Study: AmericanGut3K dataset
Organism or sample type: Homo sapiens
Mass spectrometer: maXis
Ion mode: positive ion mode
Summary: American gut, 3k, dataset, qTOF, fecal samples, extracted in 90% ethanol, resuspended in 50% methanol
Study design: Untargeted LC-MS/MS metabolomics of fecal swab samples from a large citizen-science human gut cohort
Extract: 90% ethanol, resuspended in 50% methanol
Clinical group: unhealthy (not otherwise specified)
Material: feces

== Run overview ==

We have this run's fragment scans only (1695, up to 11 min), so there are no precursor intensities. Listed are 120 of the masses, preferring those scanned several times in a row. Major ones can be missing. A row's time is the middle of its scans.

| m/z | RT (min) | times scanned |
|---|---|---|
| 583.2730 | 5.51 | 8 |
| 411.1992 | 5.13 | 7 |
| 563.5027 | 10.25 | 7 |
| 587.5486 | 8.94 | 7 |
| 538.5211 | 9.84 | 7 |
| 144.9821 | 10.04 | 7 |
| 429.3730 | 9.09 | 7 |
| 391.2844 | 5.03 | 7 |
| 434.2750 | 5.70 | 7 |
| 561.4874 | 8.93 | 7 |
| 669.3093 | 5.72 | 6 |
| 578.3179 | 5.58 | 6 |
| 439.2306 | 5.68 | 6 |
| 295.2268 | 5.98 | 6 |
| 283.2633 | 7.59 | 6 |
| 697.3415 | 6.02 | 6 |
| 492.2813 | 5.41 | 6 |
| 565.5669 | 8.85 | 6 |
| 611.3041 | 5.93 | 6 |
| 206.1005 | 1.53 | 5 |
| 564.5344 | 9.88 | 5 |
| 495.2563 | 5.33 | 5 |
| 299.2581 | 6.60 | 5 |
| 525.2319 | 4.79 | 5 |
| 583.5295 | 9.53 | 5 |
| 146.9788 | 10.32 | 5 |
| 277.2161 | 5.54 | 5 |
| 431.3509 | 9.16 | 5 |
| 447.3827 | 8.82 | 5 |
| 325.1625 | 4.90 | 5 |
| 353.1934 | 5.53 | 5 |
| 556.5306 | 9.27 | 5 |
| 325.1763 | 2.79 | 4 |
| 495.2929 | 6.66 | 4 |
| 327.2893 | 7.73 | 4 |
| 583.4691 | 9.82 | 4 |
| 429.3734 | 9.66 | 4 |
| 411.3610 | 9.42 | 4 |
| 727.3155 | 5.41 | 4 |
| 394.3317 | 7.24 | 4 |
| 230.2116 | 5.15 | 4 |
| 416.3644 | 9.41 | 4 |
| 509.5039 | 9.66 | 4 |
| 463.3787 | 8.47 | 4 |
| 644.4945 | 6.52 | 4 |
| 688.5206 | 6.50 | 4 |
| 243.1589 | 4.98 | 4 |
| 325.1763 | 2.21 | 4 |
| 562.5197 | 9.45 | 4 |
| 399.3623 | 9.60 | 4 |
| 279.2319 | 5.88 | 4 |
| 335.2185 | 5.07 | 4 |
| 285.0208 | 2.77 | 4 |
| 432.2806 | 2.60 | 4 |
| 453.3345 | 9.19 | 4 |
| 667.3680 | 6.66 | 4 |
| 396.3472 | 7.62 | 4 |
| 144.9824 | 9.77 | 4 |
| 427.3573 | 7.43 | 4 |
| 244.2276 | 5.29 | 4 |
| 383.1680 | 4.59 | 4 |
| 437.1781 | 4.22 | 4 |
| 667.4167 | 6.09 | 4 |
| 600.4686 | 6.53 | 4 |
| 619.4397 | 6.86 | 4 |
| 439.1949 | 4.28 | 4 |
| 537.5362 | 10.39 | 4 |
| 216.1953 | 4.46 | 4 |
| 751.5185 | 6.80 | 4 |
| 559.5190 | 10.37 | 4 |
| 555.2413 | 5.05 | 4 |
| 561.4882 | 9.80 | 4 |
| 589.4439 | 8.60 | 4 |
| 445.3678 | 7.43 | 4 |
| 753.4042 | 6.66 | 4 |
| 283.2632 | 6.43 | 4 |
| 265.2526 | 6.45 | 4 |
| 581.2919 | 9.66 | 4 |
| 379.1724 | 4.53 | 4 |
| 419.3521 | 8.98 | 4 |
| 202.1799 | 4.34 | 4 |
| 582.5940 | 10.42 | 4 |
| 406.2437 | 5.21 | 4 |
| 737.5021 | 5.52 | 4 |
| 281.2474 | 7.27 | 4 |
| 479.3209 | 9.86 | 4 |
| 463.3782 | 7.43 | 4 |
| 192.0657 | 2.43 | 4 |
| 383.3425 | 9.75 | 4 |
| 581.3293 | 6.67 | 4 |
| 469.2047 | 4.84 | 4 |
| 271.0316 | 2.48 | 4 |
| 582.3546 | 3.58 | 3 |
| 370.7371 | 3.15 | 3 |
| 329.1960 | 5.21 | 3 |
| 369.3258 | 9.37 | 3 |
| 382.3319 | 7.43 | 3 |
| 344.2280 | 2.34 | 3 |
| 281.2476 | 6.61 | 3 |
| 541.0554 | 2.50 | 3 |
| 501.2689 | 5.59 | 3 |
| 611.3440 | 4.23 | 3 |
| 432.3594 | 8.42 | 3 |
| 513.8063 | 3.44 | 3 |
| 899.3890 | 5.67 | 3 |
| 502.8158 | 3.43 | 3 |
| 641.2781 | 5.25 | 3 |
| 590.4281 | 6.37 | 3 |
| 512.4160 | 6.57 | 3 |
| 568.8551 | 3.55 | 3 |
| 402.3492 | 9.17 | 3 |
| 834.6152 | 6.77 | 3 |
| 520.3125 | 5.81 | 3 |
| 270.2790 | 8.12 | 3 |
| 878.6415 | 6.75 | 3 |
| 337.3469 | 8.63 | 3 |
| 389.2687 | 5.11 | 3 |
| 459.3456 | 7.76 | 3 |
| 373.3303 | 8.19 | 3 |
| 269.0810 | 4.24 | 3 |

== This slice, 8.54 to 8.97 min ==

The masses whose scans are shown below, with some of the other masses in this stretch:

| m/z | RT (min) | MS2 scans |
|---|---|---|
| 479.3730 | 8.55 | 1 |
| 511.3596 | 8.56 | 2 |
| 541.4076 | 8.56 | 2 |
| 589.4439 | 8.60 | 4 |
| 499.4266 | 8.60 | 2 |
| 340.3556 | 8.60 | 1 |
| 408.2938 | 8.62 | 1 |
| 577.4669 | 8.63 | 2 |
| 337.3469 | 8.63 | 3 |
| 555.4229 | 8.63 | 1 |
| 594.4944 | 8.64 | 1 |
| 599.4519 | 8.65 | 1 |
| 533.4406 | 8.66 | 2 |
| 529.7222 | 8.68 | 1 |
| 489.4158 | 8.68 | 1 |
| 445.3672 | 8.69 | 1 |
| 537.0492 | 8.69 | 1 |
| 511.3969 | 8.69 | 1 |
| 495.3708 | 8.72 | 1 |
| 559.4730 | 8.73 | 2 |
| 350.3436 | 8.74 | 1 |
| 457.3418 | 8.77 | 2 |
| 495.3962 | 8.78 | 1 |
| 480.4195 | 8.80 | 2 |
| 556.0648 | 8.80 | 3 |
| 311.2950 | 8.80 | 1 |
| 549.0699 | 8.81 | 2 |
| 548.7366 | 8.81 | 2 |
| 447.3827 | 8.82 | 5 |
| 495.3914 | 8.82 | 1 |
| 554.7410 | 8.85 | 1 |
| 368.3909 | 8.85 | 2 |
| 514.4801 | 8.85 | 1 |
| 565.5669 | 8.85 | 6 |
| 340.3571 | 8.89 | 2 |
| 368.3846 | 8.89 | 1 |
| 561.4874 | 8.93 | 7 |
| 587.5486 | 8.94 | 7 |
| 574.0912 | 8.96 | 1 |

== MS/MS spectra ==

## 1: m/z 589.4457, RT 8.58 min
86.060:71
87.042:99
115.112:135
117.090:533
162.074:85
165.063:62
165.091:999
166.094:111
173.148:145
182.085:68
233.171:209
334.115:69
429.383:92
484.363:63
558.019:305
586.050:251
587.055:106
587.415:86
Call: Ion C36H61O6+, likely [M+H]+ of C36H60O6; structure open.
Peaks: m/z 165.091 C10H13O2+; m/z 117.090 C6H13O2+; m/z 115.112 C7H15O+

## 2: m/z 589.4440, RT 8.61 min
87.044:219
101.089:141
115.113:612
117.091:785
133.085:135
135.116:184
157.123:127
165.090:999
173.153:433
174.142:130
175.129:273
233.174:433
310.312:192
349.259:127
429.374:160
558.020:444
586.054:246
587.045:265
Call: Best ion formula, uncertain: C36H61O6+. This scan alone may not settle the call.

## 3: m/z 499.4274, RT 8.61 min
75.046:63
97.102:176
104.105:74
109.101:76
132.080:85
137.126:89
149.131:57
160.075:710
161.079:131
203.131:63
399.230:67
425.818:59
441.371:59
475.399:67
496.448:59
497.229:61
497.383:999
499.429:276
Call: Composition C32H55N2O2+; not identified further. This scan alone may not settle the call.

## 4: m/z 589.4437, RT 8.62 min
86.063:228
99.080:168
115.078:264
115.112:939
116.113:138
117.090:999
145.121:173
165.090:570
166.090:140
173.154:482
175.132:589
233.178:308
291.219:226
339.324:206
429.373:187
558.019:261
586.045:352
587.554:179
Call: Best ion formula, uncertain: C36H61O6+. This scan alone may not settle the call.

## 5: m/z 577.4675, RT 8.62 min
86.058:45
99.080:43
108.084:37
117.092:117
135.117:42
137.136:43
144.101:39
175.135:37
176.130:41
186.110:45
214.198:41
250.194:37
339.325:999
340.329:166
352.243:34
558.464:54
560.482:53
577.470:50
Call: Best ion formula, uncertain: C32H65O8+.
Structure candidates for C32H64O8 [M+H]+, most likely first: CCCCCCCCCCCCCCCCCC(=O)OCCCCOCCOCCOCCOCCOCCO: 21%; not listed: 79%
Peaks: m/z 577.470 C32H65O8+ (precursor); m/z 339.325 C22H43O2+; m/z 135.117 C10H15+; m/z 99.080 C6H11O+

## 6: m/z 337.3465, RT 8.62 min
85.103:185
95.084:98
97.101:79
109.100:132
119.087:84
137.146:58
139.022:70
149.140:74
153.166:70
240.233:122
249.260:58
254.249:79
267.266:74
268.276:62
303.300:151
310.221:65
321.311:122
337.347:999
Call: Best ion formula, uncertain: C23H45O+. This scan alone may not settle the call.

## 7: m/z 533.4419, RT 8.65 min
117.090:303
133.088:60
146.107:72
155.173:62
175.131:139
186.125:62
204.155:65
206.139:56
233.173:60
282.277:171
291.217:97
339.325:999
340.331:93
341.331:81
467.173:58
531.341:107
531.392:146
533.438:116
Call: Ion C30H61O7+, likely [M+H]+ of C30H60O7; structure open. This scan alone may not settle the call.
Structure candidates for C30H60O7 [M+H]+, most likely first: CCCCCCCCCCCCCCCCCCCC(=O)OCCOCCOCCOCCOCCO (in silico): 12%; not listed: 88%
Peaks: m/z 533.438 C30H61O7+ (precursor); m/z 339.325 C22H43O2+; m/z 291.217 C15H31O5+

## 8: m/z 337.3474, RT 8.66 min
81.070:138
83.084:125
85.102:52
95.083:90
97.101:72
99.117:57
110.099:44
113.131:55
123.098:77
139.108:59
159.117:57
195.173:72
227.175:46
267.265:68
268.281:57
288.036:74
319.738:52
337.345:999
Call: Best ion formula, uncertain: C23H45O+. This scan alone may not settle the call.

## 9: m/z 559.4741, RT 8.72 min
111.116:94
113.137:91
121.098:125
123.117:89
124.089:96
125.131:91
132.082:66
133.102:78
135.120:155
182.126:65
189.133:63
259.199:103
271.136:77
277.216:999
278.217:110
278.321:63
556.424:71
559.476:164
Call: Best ion formula, uncertain: C36H63O4+. This scan alone may not settle the call.
Peaks: m/z 559.476 C36H63O4+ (precursor); m/z 277.216 C18H29O2+; m/z 133.102 C10H13+; m/z 123.117 C9H15+

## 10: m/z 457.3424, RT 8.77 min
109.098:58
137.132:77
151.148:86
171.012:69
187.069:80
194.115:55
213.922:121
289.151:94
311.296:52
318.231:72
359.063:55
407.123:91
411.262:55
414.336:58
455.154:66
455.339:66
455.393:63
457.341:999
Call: Best ion formula, uncertain: C28H45N2O3+. This scan alone may not settle the call.

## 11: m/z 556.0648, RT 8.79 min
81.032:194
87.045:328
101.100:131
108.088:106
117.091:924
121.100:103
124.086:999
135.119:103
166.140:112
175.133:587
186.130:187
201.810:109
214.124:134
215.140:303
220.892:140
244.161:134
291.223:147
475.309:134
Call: By mass alone: 124.086 C6H10N3+, 117.091 C6H13O2+, 87.045 C4H7O2+.

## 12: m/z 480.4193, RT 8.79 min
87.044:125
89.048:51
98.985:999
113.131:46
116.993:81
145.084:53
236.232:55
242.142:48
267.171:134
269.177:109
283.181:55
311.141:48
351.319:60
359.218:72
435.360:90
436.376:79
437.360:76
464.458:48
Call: Best ion formula, uncertain: C26H59NO4P+. This scan alone may not settle the call.
Structure candidates for C26H55O4P [M+NH4]+, most likely first: didodecyl ethyl phosphate, CCCCCCCCCCCCOP(=O)(OCC)OCCCCCCCCCCCC: 16%; not listed: 84%
Peaks: m/z 435.360 C24H52O4P+; m/z 98.985 H4O4P+

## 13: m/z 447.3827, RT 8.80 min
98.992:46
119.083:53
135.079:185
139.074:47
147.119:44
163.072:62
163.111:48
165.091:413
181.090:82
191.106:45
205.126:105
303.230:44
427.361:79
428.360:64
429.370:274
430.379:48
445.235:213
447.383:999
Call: Best ion formula, uncertain: C29H51O3+.

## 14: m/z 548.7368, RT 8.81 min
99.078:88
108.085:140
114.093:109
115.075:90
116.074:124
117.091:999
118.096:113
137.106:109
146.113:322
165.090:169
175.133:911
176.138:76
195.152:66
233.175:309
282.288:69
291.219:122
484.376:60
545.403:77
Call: By mass alone: 117.091 C6H13O2+, 115.075 C6H11O2+.

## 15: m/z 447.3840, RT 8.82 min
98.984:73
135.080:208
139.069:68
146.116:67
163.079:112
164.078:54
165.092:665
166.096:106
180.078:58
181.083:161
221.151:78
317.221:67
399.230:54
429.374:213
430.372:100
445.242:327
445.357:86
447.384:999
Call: Best ion formula, uncertain: C29H51O3+.

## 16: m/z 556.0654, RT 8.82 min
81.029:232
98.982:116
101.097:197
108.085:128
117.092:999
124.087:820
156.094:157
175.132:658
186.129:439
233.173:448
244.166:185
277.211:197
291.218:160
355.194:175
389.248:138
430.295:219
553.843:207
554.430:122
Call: By mass alone: 124.087 C6H10N3+.

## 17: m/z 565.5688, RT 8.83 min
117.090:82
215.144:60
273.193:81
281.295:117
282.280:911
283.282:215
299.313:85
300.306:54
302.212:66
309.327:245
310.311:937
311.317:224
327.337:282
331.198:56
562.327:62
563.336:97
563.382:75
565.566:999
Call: Likely N-[2-(hexadecanoylamino)ethyl]octadecanamide, CCCCCCCCCCCCCCCCCC(=O)NCCNC(=O)CCCCCCCCCCCCCCC or a close isomer (C36H72N2O2, [M+H]+).
Peaks: m/z 565.566 C36H73N2O2+ (precursor); m/z 327.337 C20H43N2O+; m/z 310.311 C20H40NO+; m/z 309.327 C20H41N2+; m/z 282.280 C18H36NO+; m/z 281.295 C18H37N2+

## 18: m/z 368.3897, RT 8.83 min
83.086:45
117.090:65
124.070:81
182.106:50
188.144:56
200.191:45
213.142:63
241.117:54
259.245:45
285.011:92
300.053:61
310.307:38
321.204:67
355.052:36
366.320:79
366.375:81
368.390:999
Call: Best ion formula, uncertain: C24H50NO+. This scan alone may not settle the call.

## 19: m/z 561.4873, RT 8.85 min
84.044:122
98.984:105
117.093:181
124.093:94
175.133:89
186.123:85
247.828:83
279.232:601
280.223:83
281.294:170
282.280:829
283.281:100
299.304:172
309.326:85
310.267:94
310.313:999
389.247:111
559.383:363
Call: Best ion formula, uncertain: C36H65O4+. Much of the strong signal is not assigned to this ion.

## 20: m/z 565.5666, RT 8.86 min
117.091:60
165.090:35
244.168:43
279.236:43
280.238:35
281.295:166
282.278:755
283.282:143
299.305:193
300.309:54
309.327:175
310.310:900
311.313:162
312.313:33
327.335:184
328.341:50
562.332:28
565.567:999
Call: Likely N-[2-(hexadecanoylamino)ethyl]octadecanamide, CCCCCCCCCCCCCCCCCC(=O)NCCNC(=O)CCCCCCCCCCCCCCC or a close isomer (C36H72N2O2, [M+H]+). This scan alone may not settle the call.
Peaks: m/z 565.567 C36H73N2O2+ (precursor); m/z 310.310 C20H40NO+; m/z 309.327 C20H41N2+; m/z 299.305 C18H39N2O+; m/z 281.295 C18H37N2+; m/z 117.091 C6H13O2+

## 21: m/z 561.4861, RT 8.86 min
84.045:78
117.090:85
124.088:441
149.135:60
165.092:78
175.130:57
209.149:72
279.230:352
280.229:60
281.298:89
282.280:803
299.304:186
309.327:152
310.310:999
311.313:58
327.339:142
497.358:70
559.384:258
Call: Best ion formula, uncertain: C36H65O4+. This scan alone may not settle the call.

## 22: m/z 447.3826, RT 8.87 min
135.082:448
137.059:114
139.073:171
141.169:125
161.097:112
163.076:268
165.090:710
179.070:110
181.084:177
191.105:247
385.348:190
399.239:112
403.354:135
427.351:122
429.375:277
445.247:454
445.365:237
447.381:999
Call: Best ion formula, uncertain: C29H51O3+.

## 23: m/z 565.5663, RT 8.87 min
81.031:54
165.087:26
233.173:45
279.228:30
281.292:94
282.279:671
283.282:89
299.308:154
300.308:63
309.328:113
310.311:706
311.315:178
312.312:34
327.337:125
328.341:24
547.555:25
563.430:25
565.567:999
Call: Likely N-[2-(hexadecanoylamino)ethyl]octadecanamide, CCCCCCCCCCCCCCCCCC(=O)NCCNC(=O)CCCCCCCCCCCCCCC or a close isomer (C36H72N2O2, [M+H]+). This scan alone may not settle the call.
Peaks: m/z 565.567 C36H73N2O2+ (precursor); m/z 327.337 C20H43N2O+; m/z 310.311 C20H40NO+; m/z 282.279 C18H36NO+

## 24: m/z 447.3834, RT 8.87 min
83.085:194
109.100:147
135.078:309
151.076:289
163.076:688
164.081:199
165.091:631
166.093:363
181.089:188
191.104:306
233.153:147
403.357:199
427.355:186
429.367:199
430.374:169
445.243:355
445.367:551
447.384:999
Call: Ion C29H51O3+, likely [M+H]+ of C29H50O3; structure open.

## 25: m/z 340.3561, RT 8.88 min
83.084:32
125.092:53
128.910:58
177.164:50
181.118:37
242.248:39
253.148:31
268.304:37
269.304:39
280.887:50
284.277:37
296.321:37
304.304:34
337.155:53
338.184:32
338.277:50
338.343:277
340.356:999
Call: Best ion formula, uncertain: C22H46NO+. This scan alone may not settle the call.

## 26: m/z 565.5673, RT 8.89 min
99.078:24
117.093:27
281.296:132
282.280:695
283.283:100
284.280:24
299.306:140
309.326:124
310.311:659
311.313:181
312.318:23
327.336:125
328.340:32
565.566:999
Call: Likely N-[2-(hexadecanoylamino)ethyl]octadecanamide, CCCCCCCCCCCCCCCCCC(=O)NCCNC(=O)CCCCCCCCCCCCCCC or a close isomer (C36H72N2O2, [M+H]+).
Peaks: m/z 565.566 C36H73N2O2+ (precursor); m/z 310.311 C20H40NO+; m/z 309.326 C20H41N2+; m/z 299.306 C18H39N2O+; m/z 282.280 C18H36NO+; m/z 281.296 C18H37N2+

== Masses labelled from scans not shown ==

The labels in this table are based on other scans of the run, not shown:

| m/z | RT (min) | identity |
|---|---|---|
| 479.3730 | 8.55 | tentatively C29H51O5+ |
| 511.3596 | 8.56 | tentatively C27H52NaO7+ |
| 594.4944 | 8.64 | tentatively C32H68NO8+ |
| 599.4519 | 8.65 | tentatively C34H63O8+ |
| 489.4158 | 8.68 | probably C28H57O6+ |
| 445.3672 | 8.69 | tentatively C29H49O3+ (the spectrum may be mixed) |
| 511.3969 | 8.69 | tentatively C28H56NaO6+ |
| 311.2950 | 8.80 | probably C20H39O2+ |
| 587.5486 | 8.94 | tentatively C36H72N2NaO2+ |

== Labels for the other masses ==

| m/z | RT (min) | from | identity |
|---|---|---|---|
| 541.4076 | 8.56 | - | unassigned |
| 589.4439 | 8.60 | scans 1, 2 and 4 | probably C36H60O6 [M+H]+ |
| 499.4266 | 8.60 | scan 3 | probably C32H55N2O2+ |
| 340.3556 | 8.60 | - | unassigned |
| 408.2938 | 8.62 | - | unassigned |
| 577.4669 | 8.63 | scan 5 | tentatively C32H65O8+ |
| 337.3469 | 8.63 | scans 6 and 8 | tentatively C23H45O+ |
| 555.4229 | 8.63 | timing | probably [M+Na]+ of the molecule that gives 533.4406 (C30H60O7) |
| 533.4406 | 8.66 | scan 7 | probably C30H60O7 [M+H]+ |
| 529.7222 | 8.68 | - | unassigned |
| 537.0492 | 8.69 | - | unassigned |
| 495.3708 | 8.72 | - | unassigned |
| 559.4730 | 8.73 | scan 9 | tentatively C36H63O4+ |
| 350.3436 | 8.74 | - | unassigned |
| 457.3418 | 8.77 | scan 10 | tentatively C28H45N2O3+ |
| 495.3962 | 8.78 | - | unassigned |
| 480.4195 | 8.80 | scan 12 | tentatively C26H59NO4P+ |
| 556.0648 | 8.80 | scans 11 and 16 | unassigned |
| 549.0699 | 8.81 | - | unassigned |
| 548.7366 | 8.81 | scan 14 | unassigned |
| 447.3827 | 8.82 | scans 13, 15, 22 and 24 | probably C29H50O3 [M+H]+ |
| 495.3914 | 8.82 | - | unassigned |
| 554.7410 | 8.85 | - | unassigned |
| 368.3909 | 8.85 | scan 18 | tentatively C24H50NO+ |
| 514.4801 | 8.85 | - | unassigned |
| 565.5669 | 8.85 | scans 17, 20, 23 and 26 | likely N-[2-(hexadecanoylamino)ethyl]octadecanamide or an isomer, C36H72N2O2 [M+H]+, usually a lab contaminant |
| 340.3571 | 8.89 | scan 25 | tentatively C22H46NO+ |
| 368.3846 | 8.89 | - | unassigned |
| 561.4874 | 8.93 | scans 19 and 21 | tentatively C36H65O4+ (the spectrum may be mixed) |
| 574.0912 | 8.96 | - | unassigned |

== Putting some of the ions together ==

- At 8.66 min, 2 masses probably come from one molecule, C30H60O7: 533.4406 [M+H]+ and 555.4229 [M+Na]+.